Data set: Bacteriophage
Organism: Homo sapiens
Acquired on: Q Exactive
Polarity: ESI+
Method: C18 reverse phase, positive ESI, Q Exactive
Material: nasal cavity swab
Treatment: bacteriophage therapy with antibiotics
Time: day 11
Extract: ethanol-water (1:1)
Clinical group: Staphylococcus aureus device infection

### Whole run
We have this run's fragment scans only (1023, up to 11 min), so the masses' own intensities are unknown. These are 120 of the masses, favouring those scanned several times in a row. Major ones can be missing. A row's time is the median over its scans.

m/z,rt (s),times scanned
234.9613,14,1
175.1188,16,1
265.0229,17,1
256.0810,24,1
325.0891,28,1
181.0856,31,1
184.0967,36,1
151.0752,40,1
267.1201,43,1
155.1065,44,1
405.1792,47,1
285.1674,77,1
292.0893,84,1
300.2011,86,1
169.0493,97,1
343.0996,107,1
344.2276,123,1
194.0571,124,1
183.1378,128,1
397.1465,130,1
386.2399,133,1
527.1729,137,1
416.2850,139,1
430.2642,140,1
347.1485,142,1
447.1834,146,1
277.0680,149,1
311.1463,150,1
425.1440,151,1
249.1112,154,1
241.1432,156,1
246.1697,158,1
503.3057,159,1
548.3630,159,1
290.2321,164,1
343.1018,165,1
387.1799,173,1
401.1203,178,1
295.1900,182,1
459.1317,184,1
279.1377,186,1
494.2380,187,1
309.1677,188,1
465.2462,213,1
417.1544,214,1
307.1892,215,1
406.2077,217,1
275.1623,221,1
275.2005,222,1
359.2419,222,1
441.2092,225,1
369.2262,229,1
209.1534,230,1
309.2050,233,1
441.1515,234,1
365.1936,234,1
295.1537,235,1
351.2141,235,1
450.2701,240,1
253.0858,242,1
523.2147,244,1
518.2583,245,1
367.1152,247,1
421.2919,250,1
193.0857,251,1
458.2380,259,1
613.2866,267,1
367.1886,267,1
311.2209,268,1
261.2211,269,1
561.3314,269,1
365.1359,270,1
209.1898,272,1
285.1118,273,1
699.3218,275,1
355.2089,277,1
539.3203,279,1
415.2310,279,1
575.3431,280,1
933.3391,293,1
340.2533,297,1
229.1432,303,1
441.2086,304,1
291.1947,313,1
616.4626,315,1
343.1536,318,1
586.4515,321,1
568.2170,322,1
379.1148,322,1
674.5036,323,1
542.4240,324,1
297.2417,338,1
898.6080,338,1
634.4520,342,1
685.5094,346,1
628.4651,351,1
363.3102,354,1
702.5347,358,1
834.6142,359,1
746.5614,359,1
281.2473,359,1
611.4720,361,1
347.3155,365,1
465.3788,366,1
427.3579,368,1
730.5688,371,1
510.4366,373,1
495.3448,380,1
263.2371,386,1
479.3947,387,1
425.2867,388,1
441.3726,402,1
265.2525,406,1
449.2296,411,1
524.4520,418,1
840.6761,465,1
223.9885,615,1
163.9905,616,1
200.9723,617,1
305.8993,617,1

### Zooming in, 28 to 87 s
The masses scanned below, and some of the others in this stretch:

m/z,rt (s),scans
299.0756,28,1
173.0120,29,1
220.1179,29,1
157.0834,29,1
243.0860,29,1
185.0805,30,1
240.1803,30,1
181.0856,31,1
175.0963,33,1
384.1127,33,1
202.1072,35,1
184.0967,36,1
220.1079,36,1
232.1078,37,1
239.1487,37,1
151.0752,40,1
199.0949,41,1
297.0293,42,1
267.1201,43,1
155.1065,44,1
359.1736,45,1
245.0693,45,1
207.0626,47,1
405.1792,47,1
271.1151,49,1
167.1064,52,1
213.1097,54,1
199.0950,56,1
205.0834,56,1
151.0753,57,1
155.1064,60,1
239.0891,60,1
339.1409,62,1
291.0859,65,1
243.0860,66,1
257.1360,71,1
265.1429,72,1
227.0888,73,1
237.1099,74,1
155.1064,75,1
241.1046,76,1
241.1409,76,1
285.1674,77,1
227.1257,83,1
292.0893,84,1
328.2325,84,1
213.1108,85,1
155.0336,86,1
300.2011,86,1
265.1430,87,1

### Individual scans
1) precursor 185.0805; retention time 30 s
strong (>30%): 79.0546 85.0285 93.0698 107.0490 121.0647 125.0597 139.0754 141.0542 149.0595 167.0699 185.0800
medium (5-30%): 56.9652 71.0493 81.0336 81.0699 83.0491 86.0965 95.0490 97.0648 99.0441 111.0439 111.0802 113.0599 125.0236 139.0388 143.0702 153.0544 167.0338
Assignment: Ion C9H13O4+; neutral C9H12O4, RDBE 4; structure open.
Peak assignments: 71.0493 = C4H7O+ loss of C5H6O3; 79.0546 = C6H7+ loss of C3H6O4; 81.0336 = C5H5O+ loss of C4H8O3; 81.0699 = C6H9+ loss of C3H4O4; 83.0491 = C5H7O+ loss of C4H6O3; 85.0285 = C4H5O2+ loss of C5H8O2; 93.0698 = C7H9+ loss of C2H4O4; 95.0490 = C6H7O+ loss of C3H6O3; 97.0648 = C6H9O+ loss of C3H4O3; 99.0441 = C5H7O2+ loss of C4H6O2; 107.0490 = C7H7O+ loss of C2H6O3; 111.0439 = C6H7O2+ loss of C3H6O2; 111.0802 = C7H11O+ loss of C2H2O3; 113.0599 = C6H9O2+ loss of C3H4O2; 121.0647 = C8H9O+ loss of CH2O2 + H2O; 125.0236 = C6H5O3+ loss of C3H8O; 125.0597 = C7H9O2+ loss of C2H4O2; 139.0388 = C7H7O3+ loss of C2H6O; 139.0754 = C8H11O2+ loss of CH2O2; 141.0542 = C7H9O3+ loss of C2H4O; 143.0702 = C7H11O3+ loss of C2H2O; 149.0595 = C9H9O2+ loss of 2 H2O; 153.0544 = C8H9O3+ loss of CH4O; 167.0699 = C9H11O3+ loss of H2O; 185.0800 = C9H13O4+ (precursor)

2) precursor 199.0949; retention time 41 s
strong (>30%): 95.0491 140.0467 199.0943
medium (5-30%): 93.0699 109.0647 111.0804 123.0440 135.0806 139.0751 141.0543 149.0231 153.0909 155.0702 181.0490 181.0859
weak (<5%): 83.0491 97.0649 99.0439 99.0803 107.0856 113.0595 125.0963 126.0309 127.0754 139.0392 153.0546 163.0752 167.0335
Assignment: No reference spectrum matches. Formula: undetermined. Low-mass fragments fit 155.0702 C8H11O3+, 153.0909 C9H13O2+, 141.0543 C7H9O3+, 135.0806 C9H11O+, 123.0440 C7H7O2+, 111.0804 C7H11O+, 109.0647 C7H9O+, 95.0491 C6H7O+, 93.0699 C7H9+.

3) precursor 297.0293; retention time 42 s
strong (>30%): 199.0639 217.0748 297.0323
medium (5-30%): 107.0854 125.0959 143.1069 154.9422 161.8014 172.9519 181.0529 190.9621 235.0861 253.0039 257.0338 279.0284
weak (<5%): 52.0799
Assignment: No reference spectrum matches. Formula: undetermined.

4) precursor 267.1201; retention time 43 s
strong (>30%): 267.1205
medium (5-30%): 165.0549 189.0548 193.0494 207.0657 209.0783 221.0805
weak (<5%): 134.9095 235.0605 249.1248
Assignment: Ion formula probably C12H20NaO5+. A better scan would help confirm this.

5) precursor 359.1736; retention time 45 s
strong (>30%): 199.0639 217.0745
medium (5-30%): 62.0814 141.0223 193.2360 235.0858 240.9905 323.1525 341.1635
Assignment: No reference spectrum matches. Formula: undetermined. Precursor loses H2O to 341.1635, 2 H2O to 323.1525.

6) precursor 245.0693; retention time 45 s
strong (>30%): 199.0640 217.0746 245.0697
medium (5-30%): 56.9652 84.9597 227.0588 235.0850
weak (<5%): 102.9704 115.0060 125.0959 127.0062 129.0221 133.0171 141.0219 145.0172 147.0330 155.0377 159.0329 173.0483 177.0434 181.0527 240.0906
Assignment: Likely metal adduct ion. Estimated probability 0.85.

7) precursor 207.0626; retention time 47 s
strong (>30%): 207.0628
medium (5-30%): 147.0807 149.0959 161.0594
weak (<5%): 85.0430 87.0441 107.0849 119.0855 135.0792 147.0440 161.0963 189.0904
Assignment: Ion formula probably C9H12NaO4+. This ion alone may not settle the call.

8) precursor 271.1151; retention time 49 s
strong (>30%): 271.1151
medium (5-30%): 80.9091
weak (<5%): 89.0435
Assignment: Ion formula probably C11H20NaO6+. A better scan would help confirm this.

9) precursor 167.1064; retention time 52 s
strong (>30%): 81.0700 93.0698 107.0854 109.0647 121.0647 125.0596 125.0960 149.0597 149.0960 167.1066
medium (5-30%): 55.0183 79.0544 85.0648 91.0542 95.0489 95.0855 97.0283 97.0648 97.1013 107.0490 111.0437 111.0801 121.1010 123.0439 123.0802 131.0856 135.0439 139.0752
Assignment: Ion C10H15O2+, likely [M+H]+ of C10H14O2; structure open. Estimated probability 0.84.
Peak assignments: 55.0183 = C3H3O+ loss of C7H12O; 79.0544 = C6H7+ loss of C4H8O2; 81.0700 = C6H9+ loss of C4H6O2; 85.0648 = C5H9O+ loss of C5H6O; 91.0542 = C7H7+ loss of C3H8O2; 93.0698 = C7H9+ loss of C3H6O2; 95.0489 = C6H7O+ loss of C4H8O; 95.0855 = C7H11+ loss of C3H4O2; 97.0283 = C5H5O2+ loss of C5H10; 97.0648 = C6H9O+ loss of C4H6O; 97.1013 = C7H13+ loss of C3H2O2; 107.0490 = C7H7O+ loss of C3H8O; 107.0854 = C8H11+ loss of C2H4O2; 109.0647 = C7H9O+ loss of C3H6O; 111.0437 = C6H7O2+ loss of C4H8; 111.0801 = C7H11O+ loss of C3H4O; 121.0647 = C8H9O+ loss of C2H6O; 121.1010 = C9H13+ loss of CH2O2; 123.0439 = C7H7O2+ loss of C3H8; 123.0802 = C8H11O+ loss of C2H4O; 125.0596 = C7H9O2+ loss of C3H6; 125.0960 = C8H13O+ loss of C2H2O; 131.0856 = C10H11+ loss of 2 H2O; 139.0752 = C8H11O2+ loss of C2H4; 149.0960 = C10H13O+ loss of H2O; 167.1066 = C10H15O2+ (precursor)

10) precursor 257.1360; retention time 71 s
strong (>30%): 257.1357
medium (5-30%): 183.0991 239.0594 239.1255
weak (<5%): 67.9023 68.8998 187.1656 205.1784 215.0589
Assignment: Ion formula probably C11H22NaO5+. A better scan would help confirm this. Estimated probability 0.87.
Ranked candidates for C11H22O5 [M+Na]+: Methyl 3,7,9-trihydroxydecanoate, COC(=O)CC(O)CCCC(O)CC(C)O, p=6%; not listed, p=94%
Peak assignments: 183.0991 = C8H16NaO3+ loss of C3H6O2; 239.1255 = C11H20NaO4+ loss of H2O; 257.1357 = C11H22NaO5+ (precursor)

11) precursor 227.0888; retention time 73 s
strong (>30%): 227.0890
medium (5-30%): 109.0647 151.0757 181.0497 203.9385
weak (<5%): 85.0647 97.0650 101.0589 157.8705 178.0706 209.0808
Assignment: Ion formula probably C9H16NaO5+. A better scan would help confirm this.

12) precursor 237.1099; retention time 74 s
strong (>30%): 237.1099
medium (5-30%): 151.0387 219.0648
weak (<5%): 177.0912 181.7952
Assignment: Ion formula probably C11H18NaO4+. A better scan would help confirm this.

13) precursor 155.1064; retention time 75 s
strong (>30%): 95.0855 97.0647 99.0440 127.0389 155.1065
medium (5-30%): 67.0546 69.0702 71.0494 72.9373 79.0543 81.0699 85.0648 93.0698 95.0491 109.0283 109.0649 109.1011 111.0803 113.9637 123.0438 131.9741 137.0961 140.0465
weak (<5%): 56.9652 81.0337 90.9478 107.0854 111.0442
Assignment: Ion C9H15O2+, likely [M+H]+ of C9H14O2; structure open. Estimated probability 0.86.
Peak assignments: 67.0546 = C5H7+ loss of C4H8O2; 69.0702 = C5H9+ loss of C4H6O2; 71.0494 = C4H7O+ loss of C5H8O; 79.0543 = C6H7+ loss of C3H8O2; 81.0337 = C5H5O+ loss of C4H10O; 81.0699 = C6H9+ loss of C3H6O2; 85.0648 = C5H9O+ loss of C4H6O; 93.0698 = C7H9+ loss of C2H6O2; 95.0491 = C6H7O+ loss of C3H8O; 95.0855 = C7H11+ loss of C2H4O2; 97.0647 = C6H9O+ loss of C3H6O; 99.0440 = C5H7O2+ loss of C4H8; 107.0854 = C8H11+ loss of CH4O2; 109.0649 = C7H9O+ loss of C2H6O; 109.1011 = C8H13+ loss of CH2O2; 111.0442 = C6H7O2+ loss of C3H8; 111.0803 = C7H11O+ loss of C2H4O; 137.0961 = C9H13O+ loss of H2O; 155.1065 = C9H15O2+ (precursor)

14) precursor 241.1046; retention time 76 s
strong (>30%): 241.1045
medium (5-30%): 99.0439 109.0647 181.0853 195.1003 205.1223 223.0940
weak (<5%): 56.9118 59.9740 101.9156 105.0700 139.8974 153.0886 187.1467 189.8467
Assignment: Ion formula probably C10H18NaO5+. Estimated probability 0.61.
Peak assignments: 99.0439 = C5H7O2+ loss of C5H11NaO3; 105.0700 = C8H9+; 109.0647 = C7H9O+; 153.0886 = C7H14NaO2+ loss of C3H4O3; 181.0853 = C10H13O3+; 223.0940 = C10H16NaO4+ loss of H2O; 241.1045 = C10H18NaO5+ (precursor)

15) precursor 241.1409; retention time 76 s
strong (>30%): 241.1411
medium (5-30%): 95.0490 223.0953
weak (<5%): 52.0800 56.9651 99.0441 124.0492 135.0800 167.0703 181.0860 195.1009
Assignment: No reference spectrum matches. Formula: undetermined. Low-mass fragments fit 167.0703 C9H11O3+.

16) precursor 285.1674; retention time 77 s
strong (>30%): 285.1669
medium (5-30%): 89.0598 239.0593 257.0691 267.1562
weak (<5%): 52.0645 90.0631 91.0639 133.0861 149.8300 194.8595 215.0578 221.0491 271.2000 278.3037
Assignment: Ion formula probably C13H26NaO5+.

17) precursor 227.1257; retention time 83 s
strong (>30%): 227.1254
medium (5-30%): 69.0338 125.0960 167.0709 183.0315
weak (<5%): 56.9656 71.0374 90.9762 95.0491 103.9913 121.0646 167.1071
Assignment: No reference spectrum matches. Formula: undetermined. Low-mass fragments fit 125.0960 C8H13O+, 121.0646 C8H9O+.

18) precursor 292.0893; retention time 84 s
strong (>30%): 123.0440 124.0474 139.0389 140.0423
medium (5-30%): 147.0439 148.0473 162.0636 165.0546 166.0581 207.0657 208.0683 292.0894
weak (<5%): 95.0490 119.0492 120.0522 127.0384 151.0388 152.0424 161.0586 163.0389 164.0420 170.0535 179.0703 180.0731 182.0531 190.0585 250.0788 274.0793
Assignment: Ion formula C15H15O6+; adduct and structure open. What was isolated is the M+1 isotope of that ion.

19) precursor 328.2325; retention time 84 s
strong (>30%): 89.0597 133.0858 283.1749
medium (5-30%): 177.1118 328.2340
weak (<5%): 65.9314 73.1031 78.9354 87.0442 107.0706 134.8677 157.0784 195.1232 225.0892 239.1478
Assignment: [M+NH4]+ of C14H30O7; best candidate, uncertain: CCOCCOCCOCCOCCOCCOCCO. Estimated probability 0.63. Class: Organooxygen compounds.
Ranked candidates for C14H30O7 [M+NH4]+: CCOCCOCCOCCOCCOCCOCCO, p=63%; not listed, p=37%
Peak assignments: 89.0597 = C4H9O2+; 133.0858 = C6H13O3+; 177.1118 = C8H17O4+; 195.1232 = C8H19O5+ loss of C6H15NO2; 283.1749 = C12H27O7+ loss of C2H7N; 328.2340 = C14H34NO7+ (precursor)

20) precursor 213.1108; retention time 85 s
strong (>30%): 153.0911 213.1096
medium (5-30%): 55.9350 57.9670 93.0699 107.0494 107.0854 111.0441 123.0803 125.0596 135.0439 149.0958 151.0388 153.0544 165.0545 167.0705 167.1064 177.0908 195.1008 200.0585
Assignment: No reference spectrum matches. Formula: undetermined. Precursor loses H2O to 195.1008, 2 H2O to 177.0908, CH2O2 to 167.1064, CH2O2 + H2O to 149.0958. Low-mass fragments fit 167.0705 C9H11O3+, 153.0911 C9H13O2+, 153.0544 C8H9O3+, 149.0958 C10H13O+, 125.0596 C7H9O2+, 123.0803 C8H11O+, 111.0441 C6H7O2+, 107.0854 C8H11+, 107.0494 C7H7O+, 93.0699 C7H9+.

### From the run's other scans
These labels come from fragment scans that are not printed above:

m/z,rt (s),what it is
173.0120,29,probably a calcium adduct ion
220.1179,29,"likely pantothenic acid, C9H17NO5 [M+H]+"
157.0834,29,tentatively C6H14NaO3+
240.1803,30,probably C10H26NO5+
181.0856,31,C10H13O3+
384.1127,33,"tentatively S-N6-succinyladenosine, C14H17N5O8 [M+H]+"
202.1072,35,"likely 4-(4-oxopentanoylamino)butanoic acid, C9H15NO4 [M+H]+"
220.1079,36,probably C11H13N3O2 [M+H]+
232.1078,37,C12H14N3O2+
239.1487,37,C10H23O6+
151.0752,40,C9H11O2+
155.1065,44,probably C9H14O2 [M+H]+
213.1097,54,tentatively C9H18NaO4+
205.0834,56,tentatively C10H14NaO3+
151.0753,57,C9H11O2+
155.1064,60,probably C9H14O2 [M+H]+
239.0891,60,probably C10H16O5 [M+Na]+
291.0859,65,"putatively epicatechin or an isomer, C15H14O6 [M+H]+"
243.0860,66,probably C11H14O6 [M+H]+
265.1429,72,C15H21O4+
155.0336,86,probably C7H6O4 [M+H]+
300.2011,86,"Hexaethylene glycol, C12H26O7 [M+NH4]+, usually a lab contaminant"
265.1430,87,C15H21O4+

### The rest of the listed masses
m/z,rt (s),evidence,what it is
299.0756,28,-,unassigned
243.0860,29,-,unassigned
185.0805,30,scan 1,C9H13O4+
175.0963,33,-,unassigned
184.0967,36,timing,probably [M+H-H2O]+ of the molecule that gives 202.1072 (likely 4-(4-oxopentanoylamino)butanoic acid)
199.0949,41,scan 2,unassigned
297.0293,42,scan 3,unassigned
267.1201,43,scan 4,tentatively C12H20NaO5+
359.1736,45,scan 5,unassigned
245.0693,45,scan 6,probably a metal adduct ion
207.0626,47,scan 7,tentatively C9H12NaO4+
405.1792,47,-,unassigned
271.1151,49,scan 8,tentatively C11H20NaO6+
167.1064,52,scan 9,probably C10H14O2 [M+H]+
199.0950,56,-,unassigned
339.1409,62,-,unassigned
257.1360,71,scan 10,tentatively C11H22NaO5+
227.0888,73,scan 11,tentatively C9H16NaO5+
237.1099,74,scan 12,tentatively C11H18NaO4+
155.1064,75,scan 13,probably C9H14O2 [M+H]+
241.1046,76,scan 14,tentatively C10H18NaO5+
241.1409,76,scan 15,unassigned
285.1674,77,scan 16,tentatively C13H26NaO5+
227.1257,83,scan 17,unassigned
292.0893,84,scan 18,perhaps an isotope peak of C15H15O6+
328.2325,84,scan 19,"tentatively CCOCCOCCOCCOCCOCCOCCO, C14H30O7 [M+NH4]+, usually a lab contaminant"
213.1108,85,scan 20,unassigned

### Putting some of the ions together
- At 35 s, 2 masses probably come from one molecule, likely 4-(4-oxopentanoylamino)butanoic acid (C9H15NO4): 202.1072 [M+H]+ and 184.0967 [M+H-H2O]+.